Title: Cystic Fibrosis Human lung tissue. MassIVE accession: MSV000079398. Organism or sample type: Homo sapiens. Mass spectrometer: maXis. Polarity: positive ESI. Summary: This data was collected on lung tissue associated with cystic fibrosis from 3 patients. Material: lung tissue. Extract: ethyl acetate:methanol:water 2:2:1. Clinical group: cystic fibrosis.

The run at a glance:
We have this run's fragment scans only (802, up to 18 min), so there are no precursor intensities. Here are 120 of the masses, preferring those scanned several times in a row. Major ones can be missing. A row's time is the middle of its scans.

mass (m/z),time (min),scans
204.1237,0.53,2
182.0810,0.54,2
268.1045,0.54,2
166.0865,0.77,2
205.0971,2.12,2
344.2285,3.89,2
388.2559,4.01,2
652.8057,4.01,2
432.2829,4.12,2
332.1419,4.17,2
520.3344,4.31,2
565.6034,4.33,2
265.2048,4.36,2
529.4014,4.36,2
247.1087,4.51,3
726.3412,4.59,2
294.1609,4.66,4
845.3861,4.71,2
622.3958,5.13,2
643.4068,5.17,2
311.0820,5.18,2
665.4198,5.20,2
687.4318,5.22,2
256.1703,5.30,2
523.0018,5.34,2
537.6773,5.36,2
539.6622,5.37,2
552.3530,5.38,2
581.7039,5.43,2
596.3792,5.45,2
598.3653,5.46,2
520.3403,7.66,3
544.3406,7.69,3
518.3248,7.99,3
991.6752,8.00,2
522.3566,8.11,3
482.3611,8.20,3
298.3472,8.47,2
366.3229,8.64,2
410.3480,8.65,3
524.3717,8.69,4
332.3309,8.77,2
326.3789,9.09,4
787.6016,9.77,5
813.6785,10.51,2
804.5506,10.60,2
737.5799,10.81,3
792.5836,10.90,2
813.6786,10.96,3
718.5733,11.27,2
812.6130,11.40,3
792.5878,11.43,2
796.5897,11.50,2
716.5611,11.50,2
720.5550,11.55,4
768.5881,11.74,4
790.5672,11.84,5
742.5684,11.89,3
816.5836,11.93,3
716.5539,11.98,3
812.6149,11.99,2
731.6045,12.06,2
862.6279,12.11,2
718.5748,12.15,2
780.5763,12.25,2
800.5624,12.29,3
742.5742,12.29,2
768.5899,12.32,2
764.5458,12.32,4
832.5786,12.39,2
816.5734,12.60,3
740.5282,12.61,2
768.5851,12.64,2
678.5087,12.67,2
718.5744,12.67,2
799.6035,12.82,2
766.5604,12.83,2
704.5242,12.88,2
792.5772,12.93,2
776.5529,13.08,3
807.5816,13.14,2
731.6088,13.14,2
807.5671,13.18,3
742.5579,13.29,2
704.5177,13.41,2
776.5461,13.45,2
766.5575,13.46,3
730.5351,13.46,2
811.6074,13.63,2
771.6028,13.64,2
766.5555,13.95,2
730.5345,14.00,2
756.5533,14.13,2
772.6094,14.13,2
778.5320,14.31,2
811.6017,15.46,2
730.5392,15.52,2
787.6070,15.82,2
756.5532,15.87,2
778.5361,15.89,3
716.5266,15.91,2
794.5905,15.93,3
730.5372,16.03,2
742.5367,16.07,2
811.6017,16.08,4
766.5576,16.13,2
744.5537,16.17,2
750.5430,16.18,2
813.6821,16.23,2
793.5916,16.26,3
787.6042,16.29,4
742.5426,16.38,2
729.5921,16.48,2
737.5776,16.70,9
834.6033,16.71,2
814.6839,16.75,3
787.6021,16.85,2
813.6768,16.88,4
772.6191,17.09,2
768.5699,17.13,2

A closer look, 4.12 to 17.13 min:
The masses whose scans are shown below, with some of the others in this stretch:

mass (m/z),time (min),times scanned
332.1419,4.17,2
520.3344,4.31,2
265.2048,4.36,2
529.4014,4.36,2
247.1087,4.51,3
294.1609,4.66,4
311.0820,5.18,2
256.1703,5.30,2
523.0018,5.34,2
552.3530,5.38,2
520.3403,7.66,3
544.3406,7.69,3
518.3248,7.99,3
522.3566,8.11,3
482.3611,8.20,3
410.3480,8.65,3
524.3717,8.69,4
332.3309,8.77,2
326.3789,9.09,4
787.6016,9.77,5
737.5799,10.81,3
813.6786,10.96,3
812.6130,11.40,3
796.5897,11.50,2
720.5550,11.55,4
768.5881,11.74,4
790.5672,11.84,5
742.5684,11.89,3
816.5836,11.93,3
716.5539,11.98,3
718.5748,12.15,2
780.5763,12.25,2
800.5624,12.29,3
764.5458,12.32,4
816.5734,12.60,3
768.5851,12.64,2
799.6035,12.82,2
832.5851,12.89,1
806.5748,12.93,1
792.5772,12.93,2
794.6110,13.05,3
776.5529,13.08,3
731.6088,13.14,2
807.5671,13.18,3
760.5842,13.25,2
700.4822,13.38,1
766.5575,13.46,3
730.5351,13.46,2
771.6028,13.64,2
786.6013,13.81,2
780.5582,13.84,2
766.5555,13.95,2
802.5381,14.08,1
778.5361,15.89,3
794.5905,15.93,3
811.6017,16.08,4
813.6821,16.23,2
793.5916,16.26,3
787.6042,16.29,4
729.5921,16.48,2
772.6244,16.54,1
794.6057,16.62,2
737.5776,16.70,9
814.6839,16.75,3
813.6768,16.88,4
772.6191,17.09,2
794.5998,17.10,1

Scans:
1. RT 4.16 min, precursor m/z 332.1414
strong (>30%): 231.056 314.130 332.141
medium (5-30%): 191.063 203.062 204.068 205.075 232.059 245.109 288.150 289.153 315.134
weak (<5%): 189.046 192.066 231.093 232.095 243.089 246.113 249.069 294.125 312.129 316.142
Likely formula C17H18FN3O3 ([M+H]+, ion C17H19FN3O3+).
Peak formulas, by exact mass:
332.141 = precursor
314.130 = C17H17FN3O2+
288.150 = C16H19FN3O+
232.095 = C13H14NO3+
231.056 = C12H8FN2O2+
205.075 = C14H9N2+
191.063 = C10H8FN2O+
189.046 = C10H6FN2O+

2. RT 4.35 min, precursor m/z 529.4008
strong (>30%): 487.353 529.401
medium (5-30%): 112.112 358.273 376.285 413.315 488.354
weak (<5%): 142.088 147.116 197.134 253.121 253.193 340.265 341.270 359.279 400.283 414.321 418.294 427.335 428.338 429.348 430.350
C32H53N2O4, seen as [M]+; assigned to Rocuronium, C=CC[N+]1(C2CC3C4CCC5CC(O)C(N6CCOCC6)CC5(C)C4CCC3(C)C2OC(C)=O)CCCC1.
Peak formulas, by exact mass:
529.401 = precursor
487.353 = C29H47N2O4+
430.350 = C31H44N+
429.348 = C27H45N2O2+
427.335 = C27H43N2O2+
418.294 = C25H40NO4+
413.315 = C26H41N2O2+
400.283 = C25H38NO3+
376.285 = C23H38NO3+
358.273 = C23H36NO2+
341.270 = C20H37O4+
340.265 = C23H34NO+
197.134 = C15H17+
147.116 = C11H15+
142.088 = C7H12NO2+
112.112 = C7H14N+
Candidates for C32H53N2O4 [M]+, with the chance of each:
Rocuronium, C=CC[N+]1(C2CC3C4CCC5CC(O)C(N6CCOCC6)CC5(C)C4CCC3(C)C2OC(C)=O)CCCC1 (0.92)
none of these (0.08)

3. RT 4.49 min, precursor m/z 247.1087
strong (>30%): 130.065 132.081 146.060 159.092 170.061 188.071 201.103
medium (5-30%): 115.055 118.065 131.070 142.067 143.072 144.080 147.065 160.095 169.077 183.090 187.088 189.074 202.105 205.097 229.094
[M+H]+, C13H14N2O3, CC(=O)NC(Cc1c[nH]c2ccccc12)C(=O)O, N-Acetyltryptophan [level 2].
Peak formulas, by exact mass:
205.097 = C11H13N2O2+
201.103 = C12H13N2O+
188.071 = C11H10NO2+ (piece *C(Cc1c[nH]c2ccccc12)C(=O)O)
187.088 = C11H11N2O+
170.061 = C11H8NO+
169.077 = C11H9N2+
159.092 = C10H11N2+ tryptophan immonium
146.060 = C9H8NO+
144.080 = C10H10N+
143.072 = C7H11O3+
142.067 = C10H8N+
132.081 = C9H10N+ (piece *Cc1c[nH]c2ccccc12)
130.065 = C9H8N+ indolylmethyl (quinolinium)
118.065 = C8H8N+ (piece *c1c[nH]c2ccccc12)
115.055 = C9H7+

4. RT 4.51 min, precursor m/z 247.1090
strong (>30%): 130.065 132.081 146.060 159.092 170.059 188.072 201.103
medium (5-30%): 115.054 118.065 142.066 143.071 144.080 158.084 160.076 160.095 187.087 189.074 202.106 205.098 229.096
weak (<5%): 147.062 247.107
[M+H]+ of N-Acetyltryptophan (C13H14N2O3); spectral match. CC(=O)NC(Cc1c[nH]c2ccccc12)C(=O)O.
Peak formulas, by exact mass:
247.107 = precursor
229.096 = C13H13N2O2+
205.098 = C11H13N2O2+
201.103 = C12H13N2O+
188.072 = C11H10NO2+ (piece *C(Cc1c[nH]c2ccccc12)C(=O)O)
187.087 = C11H11N2O+
170.059 = C11H8NO+
160.076 = C10H10NO+
159.092 = C10H11N2+ tryptophan immonium
146.060 = C9H8NO+
144.080 = C10H10N+
143.071 = C7H11O3+
142.066 = C10H8N+
132.081 = C9H10N+ (piece *Cc1c[nH]c2ccccc12)
130.065 = C9H8N+ indolylmethyl (quinolinium)
118.065 = C8H8N+ (piece *c1c[nH]c2ccccc12)
115.054 = C9H7+

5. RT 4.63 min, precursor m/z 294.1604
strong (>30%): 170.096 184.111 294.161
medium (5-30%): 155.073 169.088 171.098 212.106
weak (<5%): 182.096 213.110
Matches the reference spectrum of ondansetron. Formula C18H19N3O, ion [M+H]+, structure C(C1CCc2c(c3ccccc3n2C)C1=O)n1ccnc1C. Regioisomers cannot be ruled out by MS2.
Peak formulas, by exact mass:
294.161 = precursor
212.106 = C14H14NO+ (piece *CC1CCc2c(c3ccccc3n2C)C1=O)
184.111 = C13H14N+
182.096 = C13H12N+
170.096 = C12H12N+

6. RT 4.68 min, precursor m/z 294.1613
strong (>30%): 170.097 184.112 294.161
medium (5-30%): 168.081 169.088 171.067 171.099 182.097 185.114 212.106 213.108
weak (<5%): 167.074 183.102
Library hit: ondansetron; C18H19N3O; [M+H]+; n1(CC2CCc3c(c4ccccc4n3C)C2=O)ccnc1C. Regioisomers cannot be ruled out by MS2.
Peak formulas, by exact mass:
294.161 = precursor
212.106 = C14H14NO+ (piece *CC1CCc2c(c3ccccc3n2C)C1=O)
184.112 = C13H14N+
182.097 = C13H12N+
170.097 = C12H12N+
168.081 = C12H10N+

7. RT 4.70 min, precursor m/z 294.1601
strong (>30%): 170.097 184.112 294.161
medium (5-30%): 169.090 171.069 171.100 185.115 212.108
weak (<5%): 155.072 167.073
Level 2: ondansetron | C18H19N3O | [M+H]+ | c12c(c3ccccc3n1C)C(=O)C(Cn1ccnc1C)CC2 No standard was run, so an isomer is possible.
Peak formulas, by exact mass:
294.161 = precursor
212.108 = C14H14NO+ (piece *CC1CCc2c(c3ccccc3n2C)C1=O)
184.112 = C13H14N+
170.097 = C12H12N+

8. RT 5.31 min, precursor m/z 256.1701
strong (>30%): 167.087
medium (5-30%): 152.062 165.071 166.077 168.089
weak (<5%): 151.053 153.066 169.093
Composition C17H22NO+; not identified further.
Peak formulas, by exact mass:
167.087 = C13H11+

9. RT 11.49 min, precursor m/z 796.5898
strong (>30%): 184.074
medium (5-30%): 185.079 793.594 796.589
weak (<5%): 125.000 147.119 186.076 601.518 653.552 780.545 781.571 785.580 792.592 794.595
Composition C45H83NO8P+; not identified further.

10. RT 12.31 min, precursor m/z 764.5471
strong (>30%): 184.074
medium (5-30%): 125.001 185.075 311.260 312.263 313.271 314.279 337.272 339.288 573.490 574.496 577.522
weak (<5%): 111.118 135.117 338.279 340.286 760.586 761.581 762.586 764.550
Composition C40H79NO10P+; not identified further. Class: Glycerophospholipids.
Peak formulas, by exact mass:
764.550 = precursor
577.522 = C37H69O4+
574.496 = C33H69NO4P+
573.490 = C37H65O4+
340.286 = C20H38NO3+
339.288 = C21H39O3+
338.279 = C17H41NO3P+
337.272 = C21H37O3+
313.271 = C19H37O3+
311.260 = C19H35O3+
135.117 = C10H15+

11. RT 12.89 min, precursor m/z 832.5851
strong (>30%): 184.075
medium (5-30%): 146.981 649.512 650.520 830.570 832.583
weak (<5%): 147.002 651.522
Composition C46H84NNaO8P+; not identified further. Class: Glycerophospholipids. Another ion of the same compound would help confirm this.
Peak formulas, by exact mass:
832.583 = precursor
146.981 = C2H5NaO4P+

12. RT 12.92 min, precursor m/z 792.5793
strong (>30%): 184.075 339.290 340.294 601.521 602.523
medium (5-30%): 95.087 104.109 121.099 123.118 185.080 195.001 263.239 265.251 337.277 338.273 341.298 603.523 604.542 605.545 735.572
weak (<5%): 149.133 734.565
Composition C42H83NO10P+; not identified further. Class: Glycerophospholipids.
Peak formulas, by exact mass:
734.565 = C40H81NO8P+
604.542 = C35H75NO4P+
601.521 = C39H69O4+
339.290 = C21H39O3+
265.251 = C18H33O+
263.239 = C18H31O+
149.133 = C11H17+
123.118 = C9H15+
95.087 = C7H11+

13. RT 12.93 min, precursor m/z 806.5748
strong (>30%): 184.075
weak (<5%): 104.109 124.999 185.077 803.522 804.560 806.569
Fragments are those of a phosphatidylcholine. Mass fits PC 38:6, C46H80NO8P, as [M+H]+. Sum composition; the individual chains are not resolved.

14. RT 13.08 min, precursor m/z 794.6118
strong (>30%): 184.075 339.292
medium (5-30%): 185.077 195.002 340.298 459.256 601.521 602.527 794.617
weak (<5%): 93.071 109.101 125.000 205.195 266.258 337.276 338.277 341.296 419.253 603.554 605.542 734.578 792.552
[M+H]+ of PC O-38:5, C46H84NO7P (rule-based lipid annotation). Sum composition; the individual chains are not resolved.
Peak formulas, by exact mass:
602.527 = C35H73NO4P+
601.521 = C39H69O4+
459.256 = C23H40O7P+
109.101 = C8H13+

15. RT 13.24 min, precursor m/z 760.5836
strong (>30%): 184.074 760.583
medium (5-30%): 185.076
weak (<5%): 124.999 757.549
Likely formula C42H82NO8P ([M+H]+, ion C42H83NO8P+).

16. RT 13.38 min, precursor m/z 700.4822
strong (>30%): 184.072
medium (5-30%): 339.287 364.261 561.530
Likely formula C38H70NO8P ([M+H]+, ion C38H71NO8P+).
Peak formulas, by exact mass:
561.530 = C37H69O3+
339.287 = C21H39O3+

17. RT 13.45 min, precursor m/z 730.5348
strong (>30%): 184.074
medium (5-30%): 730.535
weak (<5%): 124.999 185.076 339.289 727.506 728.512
Composition C40H77NO8P+; not identified further.

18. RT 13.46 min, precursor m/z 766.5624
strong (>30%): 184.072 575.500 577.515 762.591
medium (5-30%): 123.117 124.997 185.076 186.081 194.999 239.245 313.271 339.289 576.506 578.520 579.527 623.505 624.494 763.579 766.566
Level 3: PG 34:1 | C40H77O10P | [M+NH4]+.
Peak formulas, by exact mass:
766.566 = precursor
624.494 = C33H71NO7P+
339.289 = C21H39O3+
313.271 = C19H37O3+
123.117 = C9H15+

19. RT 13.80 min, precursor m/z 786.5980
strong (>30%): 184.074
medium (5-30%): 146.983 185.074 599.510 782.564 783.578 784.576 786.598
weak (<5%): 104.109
Best ion formula, uncertain: C44H85NO8P+. This scan alone may not settle the call.
Peak formulas, by exact mass:
786.598 = precursor
146.983 = C4H4O4P+

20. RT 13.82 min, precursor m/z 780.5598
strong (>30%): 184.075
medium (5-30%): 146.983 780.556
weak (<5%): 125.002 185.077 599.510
Likely formula C44H78NO8P ([M+H]+, ion C44H79NO8P+).
Peak formulas, by exact mass:
780.556 = precursor
146.983 = C4H4O4P+

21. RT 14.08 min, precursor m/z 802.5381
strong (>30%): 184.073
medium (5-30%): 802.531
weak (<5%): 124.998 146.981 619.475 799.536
Best ion formula, uncertain: C44H78NNaO8P+. This scan alone may not settle the call.
Peak formulas, by exact mass:
802.531 = precursor
146.981 = C2H5NaO4P+

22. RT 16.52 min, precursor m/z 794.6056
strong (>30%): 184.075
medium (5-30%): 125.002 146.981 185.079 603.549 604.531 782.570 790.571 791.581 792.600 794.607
Composition C44H86NNaO7P+; not identified further. Class: Glycerophospholipids. Another ion of the same compound would help confirm this.
Peak formulas, by exact mass:
146.981 = C2H5NaO4P+

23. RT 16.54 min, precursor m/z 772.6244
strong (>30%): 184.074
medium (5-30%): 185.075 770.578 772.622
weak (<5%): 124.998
Likely formula C44H86NO7P ([M+H]+, ion C44H87NO7P+). Class: Glycerophospholipids.

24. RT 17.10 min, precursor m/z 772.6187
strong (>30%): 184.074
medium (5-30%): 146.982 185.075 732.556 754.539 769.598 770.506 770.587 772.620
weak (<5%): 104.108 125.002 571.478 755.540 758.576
Likely formula C44H86NO7P ([M+H]+, ion C44H87NO7P+). Class: Glycerophospholipids.
Peak formulas, by exact mass:
772.620 = precursor
104.108 = C5H14NO+

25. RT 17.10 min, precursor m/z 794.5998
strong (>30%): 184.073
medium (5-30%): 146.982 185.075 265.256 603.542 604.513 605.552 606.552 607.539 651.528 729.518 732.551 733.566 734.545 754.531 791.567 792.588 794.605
Composition C44H86NNaO7P+; not identified further. Another ion of the same compound would help confirm this.
Peak formulas, by exact mass:
794.605 = precursor
734.545 = C41H78NNaO6P+

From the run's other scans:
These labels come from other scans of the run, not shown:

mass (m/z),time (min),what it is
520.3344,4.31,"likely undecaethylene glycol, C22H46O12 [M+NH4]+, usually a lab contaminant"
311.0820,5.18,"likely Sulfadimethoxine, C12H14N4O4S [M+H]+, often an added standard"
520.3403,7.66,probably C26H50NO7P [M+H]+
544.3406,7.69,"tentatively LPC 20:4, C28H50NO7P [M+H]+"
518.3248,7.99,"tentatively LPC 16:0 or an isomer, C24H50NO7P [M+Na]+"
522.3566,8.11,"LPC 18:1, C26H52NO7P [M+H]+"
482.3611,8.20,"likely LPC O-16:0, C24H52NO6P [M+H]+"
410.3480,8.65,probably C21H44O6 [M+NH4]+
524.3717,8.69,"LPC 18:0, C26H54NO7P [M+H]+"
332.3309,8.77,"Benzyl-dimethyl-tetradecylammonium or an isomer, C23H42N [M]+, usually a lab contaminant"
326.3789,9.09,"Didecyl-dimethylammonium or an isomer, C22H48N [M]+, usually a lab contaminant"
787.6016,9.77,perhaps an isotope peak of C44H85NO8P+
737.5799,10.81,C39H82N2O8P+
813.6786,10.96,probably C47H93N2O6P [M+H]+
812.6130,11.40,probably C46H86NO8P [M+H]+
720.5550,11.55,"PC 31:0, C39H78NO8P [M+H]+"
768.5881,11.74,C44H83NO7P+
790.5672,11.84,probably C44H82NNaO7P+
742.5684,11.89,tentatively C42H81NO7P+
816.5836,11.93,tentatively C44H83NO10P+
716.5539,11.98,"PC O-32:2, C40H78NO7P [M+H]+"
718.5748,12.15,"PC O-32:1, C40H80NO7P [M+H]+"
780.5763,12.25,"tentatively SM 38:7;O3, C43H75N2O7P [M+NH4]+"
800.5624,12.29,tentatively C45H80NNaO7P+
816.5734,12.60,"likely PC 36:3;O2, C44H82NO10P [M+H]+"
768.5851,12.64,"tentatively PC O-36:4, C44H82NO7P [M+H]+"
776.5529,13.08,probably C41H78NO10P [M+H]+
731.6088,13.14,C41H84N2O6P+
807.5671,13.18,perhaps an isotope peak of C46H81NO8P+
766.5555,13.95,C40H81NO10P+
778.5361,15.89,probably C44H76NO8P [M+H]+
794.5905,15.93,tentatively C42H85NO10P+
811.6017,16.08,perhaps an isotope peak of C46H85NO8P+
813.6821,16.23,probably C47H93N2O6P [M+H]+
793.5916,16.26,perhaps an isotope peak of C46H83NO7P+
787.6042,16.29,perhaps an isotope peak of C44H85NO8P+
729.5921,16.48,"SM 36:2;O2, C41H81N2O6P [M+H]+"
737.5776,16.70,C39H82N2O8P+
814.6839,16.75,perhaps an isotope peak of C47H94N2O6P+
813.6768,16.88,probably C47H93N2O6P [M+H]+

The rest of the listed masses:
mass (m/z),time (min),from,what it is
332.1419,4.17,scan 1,probably C17H18FN3O3 [M+H]+
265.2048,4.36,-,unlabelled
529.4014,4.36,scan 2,"Rocuronium, C32H53N2O4 [M]+"
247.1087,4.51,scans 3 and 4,"putatively N-Acetyltryptophan, C13H14N2O3 [M+H]+"
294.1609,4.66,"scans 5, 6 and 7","putatively ondansetron, C18H19N3O [M+H]+"
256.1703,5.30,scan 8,C17H22NO+
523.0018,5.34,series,"probably a PEG-type polymer or detergent, one of a series with steps of C2H4O"
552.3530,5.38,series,"probably a PEG-type polymer or detergent, one of a series with steps of C2H4O"
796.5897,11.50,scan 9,C45H83NO8P+
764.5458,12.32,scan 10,C40H79NO10P+
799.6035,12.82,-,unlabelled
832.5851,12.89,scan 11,probably C46H84NNaO8P+
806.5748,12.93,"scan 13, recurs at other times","PC 38:6, C46H80NO8P [M+H]+ (perhaps background, or a peak's tail)"
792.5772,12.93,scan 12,C42H83NO10P+
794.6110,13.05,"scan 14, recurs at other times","PC O-38:5, C46H84NO7P [M+H]+ (perhaps background, or a peak's tail)"
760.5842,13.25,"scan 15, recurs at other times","probably C42H82NO8P [M+H]+ (perhaps background, or a peak's tail)"
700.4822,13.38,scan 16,probably C38H70NO8P [M+H]+
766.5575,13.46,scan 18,"PG 34:1 or its isomer BMP, C40H77O10P [M+NH4]+"
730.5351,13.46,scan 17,C40H77NO8P+
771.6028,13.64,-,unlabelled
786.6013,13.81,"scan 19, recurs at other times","tentatively C44H85NO8P+ (perhaps background, or a peak's tail)"
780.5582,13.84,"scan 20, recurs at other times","probably C44H78NO8P [M+H]+ (perhaps background, or a peak's tail)"
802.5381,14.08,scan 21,tentatively C44H78NNaO8P+
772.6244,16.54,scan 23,probably C44H86NO7P [M+H]+
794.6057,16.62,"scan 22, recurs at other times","probably C44H86NNaO7P+ (perhaps background, or a peak's tail)"
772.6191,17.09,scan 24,probably C44H86NO7P [M+H]+
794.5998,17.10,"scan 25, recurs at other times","probably C44H86NNaO7P+ (perhaps background, or a peak's tail)"